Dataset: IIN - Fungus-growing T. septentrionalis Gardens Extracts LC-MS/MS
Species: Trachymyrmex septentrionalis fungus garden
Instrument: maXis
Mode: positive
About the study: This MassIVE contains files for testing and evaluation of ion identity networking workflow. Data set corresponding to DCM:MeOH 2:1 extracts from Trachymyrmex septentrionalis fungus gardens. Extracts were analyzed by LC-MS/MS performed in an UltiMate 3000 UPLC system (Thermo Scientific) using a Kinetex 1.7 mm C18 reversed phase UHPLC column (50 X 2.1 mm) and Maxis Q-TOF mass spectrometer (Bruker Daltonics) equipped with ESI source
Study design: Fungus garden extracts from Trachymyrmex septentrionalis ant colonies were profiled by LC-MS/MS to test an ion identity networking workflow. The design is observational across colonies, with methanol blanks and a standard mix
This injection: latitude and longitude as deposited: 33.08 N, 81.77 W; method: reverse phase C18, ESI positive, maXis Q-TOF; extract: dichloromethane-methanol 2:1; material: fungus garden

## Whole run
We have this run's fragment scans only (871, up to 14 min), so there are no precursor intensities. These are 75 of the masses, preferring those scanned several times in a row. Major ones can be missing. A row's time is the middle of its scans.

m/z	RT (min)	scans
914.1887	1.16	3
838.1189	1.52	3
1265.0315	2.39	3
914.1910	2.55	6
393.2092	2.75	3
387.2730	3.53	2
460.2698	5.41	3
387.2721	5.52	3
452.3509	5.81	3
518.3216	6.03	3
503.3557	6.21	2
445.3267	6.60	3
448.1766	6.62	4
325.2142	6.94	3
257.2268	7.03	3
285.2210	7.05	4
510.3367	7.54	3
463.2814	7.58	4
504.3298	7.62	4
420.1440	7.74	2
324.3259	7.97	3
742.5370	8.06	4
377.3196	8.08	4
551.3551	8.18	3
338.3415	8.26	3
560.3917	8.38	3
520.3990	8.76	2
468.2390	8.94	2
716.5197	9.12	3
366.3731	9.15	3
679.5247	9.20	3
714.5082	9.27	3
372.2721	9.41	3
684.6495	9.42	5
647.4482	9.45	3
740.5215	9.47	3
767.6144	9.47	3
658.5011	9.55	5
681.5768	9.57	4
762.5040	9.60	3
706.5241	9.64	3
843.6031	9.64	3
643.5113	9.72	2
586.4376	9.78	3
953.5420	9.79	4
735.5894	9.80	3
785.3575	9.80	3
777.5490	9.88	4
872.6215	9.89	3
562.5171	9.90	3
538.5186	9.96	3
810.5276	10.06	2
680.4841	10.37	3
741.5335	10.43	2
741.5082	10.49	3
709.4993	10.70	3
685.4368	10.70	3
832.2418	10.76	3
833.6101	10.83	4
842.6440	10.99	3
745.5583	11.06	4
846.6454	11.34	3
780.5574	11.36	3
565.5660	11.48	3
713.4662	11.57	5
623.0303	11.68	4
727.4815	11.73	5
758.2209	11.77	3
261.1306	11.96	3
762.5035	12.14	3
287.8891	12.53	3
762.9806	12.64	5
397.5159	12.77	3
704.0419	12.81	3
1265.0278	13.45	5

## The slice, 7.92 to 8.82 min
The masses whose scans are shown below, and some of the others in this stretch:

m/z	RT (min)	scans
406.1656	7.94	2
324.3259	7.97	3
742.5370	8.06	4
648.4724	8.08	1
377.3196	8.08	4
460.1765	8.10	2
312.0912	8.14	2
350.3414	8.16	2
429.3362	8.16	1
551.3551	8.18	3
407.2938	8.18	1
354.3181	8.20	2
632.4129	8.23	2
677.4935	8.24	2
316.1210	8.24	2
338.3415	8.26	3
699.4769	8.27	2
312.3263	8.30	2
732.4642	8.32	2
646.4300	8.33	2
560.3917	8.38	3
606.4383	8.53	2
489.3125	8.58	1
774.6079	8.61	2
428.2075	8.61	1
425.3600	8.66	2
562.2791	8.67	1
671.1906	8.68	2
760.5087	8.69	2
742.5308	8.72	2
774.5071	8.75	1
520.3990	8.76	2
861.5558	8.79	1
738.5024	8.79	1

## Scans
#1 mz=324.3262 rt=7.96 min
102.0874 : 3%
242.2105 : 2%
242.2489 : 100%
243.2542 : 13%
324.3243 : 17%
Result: C21H42NO+; most likely C21H41NO as [M+H]+. No structure assigned.
Ranked candidates for C21H41NO [M+H]+: CCCCCCCCCCCCCCC(=O)NC1CCCCC1 (in silico) 0.23; something else 0.77
Peak formulas, by exact mass: 242.2489 C15H32NO+ loss of C6H10; 324.3243 C21H42NO+ precursor

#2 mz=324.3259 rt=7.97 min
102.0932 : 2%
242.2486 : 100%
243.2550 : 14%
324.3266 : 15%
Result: C21H42NO+; most likely C21H41NO as [M+H]+. No structure assigned.
Ranked candidates for C21H41NO [M+H]+: CCCCCCCCCCCCCCC(=O)NC1CCCCC1 (in silico) 0.23; something else 0.77
Peak formulas, by exact mass: 242.2486 C15H32NO+ loss of C6H10; 324.3266 C21H42NO+ precursor

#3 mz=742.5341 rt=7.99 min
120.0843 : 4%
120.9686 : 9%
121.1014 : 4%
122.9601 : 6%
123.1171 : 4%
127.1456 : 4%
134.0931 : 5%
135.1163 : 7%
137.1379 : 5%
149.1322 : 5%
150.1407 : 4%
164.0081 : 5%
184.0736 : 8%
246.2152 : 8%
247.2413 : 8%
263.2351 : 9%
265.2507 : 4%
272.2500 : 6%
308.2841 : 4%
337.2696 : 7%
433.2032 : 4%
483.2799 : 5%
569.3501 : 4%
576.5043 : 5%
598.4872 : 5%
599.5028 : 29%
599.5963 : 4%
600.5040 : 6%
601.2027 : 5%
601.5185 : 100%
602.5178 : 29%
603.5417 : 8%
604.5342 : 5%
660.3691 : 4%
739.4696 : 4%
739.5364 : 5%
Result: Composition C41H77NO8P+; not identified further. Likely class: Glycerophospholipids.
Peak formulas, by exact mass: 120.9686 C2H2O4P+; 135.1163 C10H15+; 149.1322 C11H17+; 184.0736 C5H15NO4P+; 247.2413 C18H31+; 263.2351 C18H31O+; 265.2507 C18H33O+; 599.5028 C39H67O4+; 601.5185 C39H69O4+ loss of C2H8NO4P

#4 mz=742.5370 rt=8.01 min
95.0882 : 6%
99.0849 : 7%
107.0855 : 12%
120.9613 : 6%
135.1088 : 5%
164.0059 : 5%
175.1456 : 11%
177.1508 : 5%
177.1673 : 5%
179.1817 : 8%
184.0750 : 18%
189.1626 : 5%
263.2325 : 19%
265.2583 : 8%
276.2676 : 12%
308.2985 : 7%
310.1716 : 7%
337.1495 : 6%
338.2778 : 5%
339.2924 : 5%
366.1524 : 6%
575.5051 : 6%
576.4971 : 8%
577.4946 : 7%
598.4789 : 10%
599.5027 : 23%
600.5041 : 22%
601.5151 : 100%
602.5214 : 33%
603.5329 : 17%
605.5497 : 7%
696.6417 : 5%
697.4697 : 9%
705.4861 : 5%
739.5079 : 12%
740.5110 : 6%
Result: Composition C41H77NO8P+; not identified further. Likely class: Glycerophospholipids.
Peak formulas, by exact mass: 107.0855 C8H11+; 184.0750 C12H10NO+; 189.1626 C14H21+; 276.2676 C19H34N+; 575.5051 C37H67O4+ loss of C4H10NO4P; 576.4971 C36H66NO4+ loss of C5H11O4P; 599.5027 C39H67O4+; 601.5151 C39H69O4+ loss of C2H8NO4P; 603.5329 C39H71O4+ loss of C2H6NO4P; 605.5497 C39H73O4+ loss of C2H4NO4P

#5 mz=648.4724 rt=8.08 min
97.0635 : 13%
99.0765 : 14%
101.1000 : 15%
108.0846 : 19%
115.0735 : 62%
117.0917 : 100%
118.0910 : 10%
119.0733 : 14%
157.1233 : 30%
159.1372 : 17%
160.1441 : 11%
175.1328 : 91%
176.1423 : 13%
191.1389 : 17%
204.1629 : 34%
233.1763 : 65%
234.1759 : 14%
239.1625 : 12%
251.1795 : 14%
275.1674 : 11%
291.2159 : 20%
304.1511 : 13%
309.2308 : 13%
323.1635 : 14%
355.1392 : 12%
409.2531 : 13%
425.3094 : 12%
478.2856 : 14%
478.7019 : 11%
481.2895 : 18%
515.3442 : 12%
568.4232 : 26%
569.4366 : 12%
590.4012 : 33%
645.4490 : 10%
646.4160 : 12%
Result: Fragments with one fitting formula: 160.1441 C7H18N3O+, 157.1233 C9H17O2+, 117.0917 C6H13O2+. No confident formula. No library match.

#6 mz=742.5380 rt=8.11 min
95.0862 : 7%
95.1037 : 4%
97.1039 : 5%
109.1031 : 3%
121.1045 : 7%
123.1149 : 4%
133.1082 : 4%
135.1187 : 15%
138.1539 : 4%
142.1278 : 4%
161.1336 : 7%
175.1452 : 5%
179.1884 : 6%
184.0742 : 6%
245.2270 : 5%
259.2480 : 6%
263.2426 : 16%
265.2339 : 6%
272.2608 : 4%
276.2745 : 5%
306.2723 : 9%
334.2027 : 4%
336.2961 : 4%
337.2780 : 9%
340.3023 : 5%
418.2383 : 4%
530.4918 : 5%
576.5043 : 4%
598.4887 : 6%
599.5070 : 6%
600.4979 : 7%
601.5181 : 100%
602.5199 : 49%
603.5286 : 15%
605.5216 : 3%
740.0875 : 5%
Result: Composition C41H77NO8P+; not identified further. Likely class: Glycerophospholipids.
Peak formulas, by exact mass: 95.0862 C7H11+; 161.1336 C12H17+; 245.2270 C18H29+; 340.3023 C24H38N+; 530.4918 C35H64NO2+; 599.5070 C39H67O4+; 600.4979 C38H66NO4+; 601.5181 C39H69O4+ loss of C2H8NO4P

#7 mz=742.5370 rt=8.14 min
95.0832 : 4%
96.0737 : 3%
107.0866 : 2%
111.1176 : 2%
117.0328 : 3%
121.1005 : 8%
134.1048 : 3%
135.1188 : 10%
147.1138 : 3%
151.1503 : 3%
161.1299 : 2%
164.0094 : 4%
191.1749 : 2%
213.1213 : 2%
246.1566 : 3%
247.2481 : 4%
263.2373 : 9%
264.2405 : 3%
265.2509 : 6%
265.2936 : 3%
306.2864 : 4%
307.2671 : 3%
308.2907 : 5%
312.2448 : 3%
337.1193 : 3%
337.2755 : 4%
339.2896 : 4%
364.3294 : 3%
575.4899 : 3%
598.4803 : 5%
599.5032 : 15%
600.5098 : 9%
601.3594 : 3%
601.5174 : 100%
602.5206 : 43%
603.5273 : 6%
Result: Fragments are those of a phosphatidylethanolamine. Mass fits PE 36:3, C41H76NO8P, as [M+H]+.
Peak formulas, by exact mass: 121.1005 C9H13+; 263.2373 C18H31O+; 265.2509 C18H33O+; 599.5032 C39H67O4+; 600.5098 C35H71NO4P+ loss of C6H6O4; 601.5174 C39H69O4+ loss of C2H8NO4P

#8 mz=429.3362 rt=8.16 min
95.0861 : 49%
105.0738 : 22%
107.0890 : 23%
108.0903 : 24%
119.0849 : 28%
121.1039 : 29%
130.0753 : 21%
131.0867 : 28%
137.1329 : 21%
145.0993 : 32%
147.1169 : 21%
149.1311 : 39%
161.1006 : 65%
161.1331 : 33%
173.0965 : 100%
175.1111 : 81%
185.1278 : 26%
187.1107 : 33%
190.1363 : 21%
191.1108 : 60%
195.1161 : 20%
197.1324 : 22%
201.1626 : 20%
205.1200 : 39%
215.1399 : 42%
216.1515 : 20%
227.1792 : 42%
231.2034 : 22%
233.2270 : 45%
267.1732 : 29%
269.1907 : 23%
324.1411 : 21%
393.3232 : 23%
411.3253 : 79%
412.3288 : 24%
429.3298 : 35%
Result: Composition C28H45O3+; not identified further.
Peak formulas, by exact mass: 95.0861 C7H11+; 119.0849 C9H11+; 131.0867 C10H11+; 137.1329 C10H17+; 147.1169 C11H15+; 149.1311 C11H17+; 161.1331 C12H17+; 173.0965 C12H13O+; 175.1111 C12H15O+; 187.1107 C13H15O+; 195.1161 C15H15+; 197.1324 C15H17+; 201.1626 C15H21+; 227.1792 C17H23+; 233.2270 C17H29+ loss of C11H16O3; 269.1907 C19H25O+ loss of C9H20O2; 411.3253 C28H43O2+ loss of H2O

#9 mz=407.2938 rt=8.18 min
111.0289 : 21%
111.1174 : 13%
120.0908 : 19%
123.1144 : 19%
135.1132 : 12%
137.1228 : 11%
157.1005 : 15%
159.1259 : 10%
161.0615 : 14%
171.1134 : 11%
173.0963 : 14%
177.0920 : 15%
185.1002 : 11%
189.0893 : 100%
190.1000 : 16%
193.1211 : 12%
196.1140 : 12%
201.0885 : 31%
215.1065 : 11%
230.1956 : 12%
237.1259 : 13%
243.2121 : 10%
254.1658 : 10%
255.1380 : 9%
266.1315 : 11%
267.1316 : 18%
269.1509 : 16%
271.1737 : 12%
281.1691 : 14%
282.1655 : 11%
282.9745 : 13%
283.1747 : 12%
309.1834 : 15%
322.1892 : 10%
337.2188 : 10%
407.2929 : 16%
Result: Tentative composition C28H39O2+. Much of the strong signal is not assigned to this ion.

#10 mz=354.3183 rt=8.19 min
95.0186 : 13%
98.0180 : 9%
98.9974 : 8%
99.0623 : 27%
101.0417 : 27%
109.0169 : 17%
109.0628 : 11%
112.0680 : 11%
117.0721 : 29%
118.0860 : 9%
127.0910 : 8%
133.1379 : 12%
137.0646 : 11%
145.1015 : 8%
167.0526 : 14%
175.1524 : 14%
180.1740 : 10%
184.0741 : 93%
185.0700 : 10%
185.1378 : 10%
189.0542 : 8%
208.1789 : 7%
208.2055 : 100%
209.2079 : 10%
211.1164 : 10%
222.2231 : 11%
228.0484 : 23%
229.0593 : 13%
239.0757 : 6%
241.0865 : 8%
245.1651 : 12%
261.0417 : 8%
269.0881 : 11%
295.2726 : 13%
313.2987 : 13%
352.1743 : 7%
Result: Fragments with one fitting formula: 145.1015 C11H13+, 118.0860 C5H12NO2+. No confident formula. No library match.

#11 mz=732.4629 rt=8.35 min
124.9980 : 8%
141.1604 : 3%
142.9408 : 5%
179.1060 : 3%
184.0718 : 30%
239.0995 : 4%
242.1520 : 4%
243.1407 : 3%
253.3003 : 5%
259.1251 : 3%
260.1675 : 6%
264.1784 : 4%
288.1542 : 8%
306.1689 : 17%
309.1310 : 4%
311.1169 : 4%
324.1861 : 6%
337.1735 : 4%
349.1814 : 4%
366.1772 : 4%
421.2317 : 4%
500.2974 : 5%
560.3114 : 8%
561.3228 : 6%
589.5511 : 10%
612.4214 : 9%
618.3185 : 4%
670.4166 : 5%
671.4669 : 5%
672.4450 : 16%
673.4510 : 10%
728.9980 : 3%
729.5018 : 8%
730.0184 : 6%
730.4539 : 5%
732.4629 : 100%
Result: Level 4: C41H67NO8P+.
Peak formulas, by exact mass: 179.1060 C11H15O2+; 184.0718 C5H15NO4P+; 264.1784 C12H26NO5+; 306.1689 C17H24NO4+; 349.1814 C23H25O3+; 421.2317 C20H38O7P+; 560.3114 C31H47NO6P+ loss of C10H20O2; 618.3185 C33H49NO8P+ loss of C8H18; 732.4629 C41H67NO8P+ precursor

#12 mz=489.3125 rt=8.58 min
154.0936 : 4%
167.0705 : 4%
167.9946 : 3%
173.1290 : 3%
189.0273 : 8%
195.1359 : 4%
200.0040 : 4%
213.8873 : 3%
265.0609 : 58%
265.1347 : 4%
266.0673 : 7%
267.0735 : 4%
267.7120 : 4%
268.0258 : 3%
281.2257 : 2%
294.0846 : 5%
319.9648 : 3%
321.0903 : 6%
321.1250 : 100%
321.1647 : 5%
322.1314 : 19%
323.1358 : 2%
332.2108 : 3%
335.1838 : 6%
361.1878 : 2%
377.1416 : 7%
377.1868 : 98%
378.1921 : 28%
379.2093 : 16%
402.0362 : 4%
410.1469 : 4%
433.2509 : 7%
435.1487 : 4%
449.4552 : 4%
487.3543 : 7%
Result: C29H46O4P+; most likely C29H45O4P as [M+H]+. No structure assigned. Likely class: Organic phosphoric acids and derivatives.
Peak formulas, by exact mass: 265.0609 C13H14O4P+; 321.1250 C17H22O4P+ loss of C12H24; 377.1868 C21H30O4P+ loss of C8H16; 433.2509 C25H38O4P+ loss of C4H8

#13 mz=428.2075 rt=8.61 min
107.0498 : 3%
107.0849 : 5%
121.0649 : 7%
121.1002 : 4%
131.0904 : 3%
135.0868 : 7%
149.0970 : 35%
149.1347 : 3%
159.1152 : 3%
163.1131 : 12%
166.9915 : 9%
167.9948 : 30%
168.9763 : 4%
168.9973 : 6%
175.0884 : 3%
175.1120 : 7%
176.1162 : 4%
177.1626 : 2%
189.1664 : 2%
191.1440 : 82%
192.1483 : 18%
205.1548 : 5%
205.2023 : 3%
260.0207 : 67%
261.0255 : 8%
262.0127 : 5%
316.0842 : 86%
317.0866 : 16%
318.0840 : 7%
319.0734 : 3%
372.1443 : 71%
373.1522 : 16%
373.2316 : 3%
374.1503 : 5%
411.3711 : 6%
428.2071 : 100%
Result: C25H34NOS2+; most likely C25H33NOS2 as [M+H]+. No structure assigned. Likely class: Benzothiazoles.
Peak formulas, by exact mass: 107.0849 C8H11+; 121.0649 C8H9O+; 121.1002 C9H13+; 149.0970 C10H13O+; 167.9948 C7H6NS2+; 168.9763 C7H5OS2+; 175.1120 C12H15O+; 191.1440 C13H19O+; 260.0207 C13H10NOS2+ loss of C12H24; 316.0842 C17H18NOS2+ loss of C8H16; 372.1443 C21H26NOS2+ loss of C4H8; 428.2071 C25H34NOS2+ precursor

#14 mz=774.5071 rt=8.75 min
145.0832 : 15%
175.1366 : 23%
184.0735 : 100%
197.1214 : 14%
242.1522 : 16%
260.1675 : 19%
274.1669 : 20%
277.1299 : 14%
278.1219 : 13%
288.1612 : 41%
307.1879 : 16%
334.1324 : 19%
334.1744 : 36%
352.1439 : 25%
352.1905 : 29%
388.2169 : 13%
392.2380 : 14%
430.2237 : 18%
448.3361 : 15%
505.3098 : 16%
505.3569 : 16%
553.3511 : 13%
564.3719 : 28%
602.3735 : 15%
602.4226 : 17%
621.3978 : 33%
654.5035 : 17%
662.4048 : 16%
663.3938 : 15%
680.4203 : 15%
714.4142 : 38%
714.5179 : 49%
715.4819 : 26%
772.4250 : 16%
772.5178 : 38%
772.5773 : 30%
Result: Fragments are those of a phosphatidylcholine. Mass fits PC 36:8, C44H72NO8P, as [M+H]+. Only the total of carbons and double bonds is known.
Peak formulas, by exact mass: 184.0735 C5H15NO4P+; 274.1669 C13H24NO5+; 288.1612 C17H22NO3+; 307.1879 C18H27O4+; 505.3098 C29H46O5P+; 602.4226 C32H61NO7P+ loss of C12H12O

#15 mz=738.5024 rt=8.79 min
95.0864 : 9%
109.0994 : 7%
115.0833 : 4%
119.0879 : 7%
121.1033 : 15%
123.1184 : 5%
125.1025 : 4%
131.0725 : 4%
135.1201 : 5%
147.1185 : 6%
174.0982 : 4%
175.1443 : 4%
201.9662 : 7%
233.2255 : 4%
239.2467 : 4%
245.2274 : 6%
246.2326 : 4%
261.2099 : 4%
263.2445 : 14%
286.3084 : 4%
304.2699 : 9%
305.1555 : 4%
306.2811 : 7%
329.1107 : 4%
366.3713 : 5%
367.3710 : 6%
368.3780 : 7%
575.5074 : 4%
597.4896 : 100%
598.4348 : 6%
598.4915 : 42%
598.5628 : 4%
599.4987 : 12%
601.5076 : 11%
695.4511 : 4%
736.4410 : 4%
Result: Level 3: PE 36:5 | C41H72NO8P | [M+H]+.
Peak formulas, by exact mass: 95.0864 C7H11+; 245.2274 C18H29+; 286.3084 C18H40NO+; 305.1555 C21H21O2+; 306.2811 C20H36NO+; 366.3713 C24H48NO+; 597.4896 C39H65O4+ loss of C2H8NO4P

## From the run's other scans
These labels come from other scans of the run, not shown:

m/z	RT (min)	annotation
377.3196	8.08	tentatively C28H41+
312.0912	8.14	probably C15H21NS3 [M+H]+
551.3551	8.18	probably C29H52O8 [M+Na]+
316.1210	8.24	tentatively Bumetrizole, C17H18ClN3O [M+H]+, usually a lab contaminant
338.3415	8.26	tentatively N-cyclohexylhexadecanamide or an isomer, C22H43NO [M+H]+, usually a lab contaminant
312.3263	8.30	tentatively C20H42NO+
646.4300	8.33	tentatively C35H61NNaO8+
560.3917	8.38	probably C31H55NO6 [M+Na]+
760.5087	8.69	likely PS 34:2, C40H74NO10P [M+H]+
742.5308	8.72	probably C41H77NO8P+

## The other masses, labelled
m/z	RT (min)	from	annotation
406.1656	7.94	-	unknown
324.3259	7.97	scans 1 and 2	probably C21H41NO [M+H]+
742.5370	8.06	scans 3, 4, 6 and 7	PE 36:3, C41H76NO8P [M+H]+
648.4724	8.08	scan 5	unknown
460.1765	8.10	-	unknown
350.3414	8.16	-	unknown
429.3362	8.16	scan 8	C28H45O3+
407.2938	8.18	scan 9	tentatively C28H39O2+ (the spectrum may be mixed)
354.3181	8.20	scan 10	unknown
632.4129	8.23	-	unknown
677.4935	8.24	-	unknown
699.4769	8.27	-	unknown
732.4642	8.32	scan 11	C41H67NO8P+
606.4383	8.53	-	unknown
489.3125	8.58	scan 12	probably C29H45O4P [M+H]+
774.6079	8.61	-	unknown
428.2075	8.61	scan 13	probably C25H33NOS2 [M+H]+
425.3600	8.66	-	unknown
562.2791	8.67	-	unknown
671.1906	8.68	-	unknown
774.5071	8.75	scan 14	PC 36:8, C44H72NO8P [M+H]+
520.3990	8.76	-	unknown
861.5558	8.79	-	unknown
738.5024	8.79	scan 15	PE 36:5, C41H72NO8P [M+H]+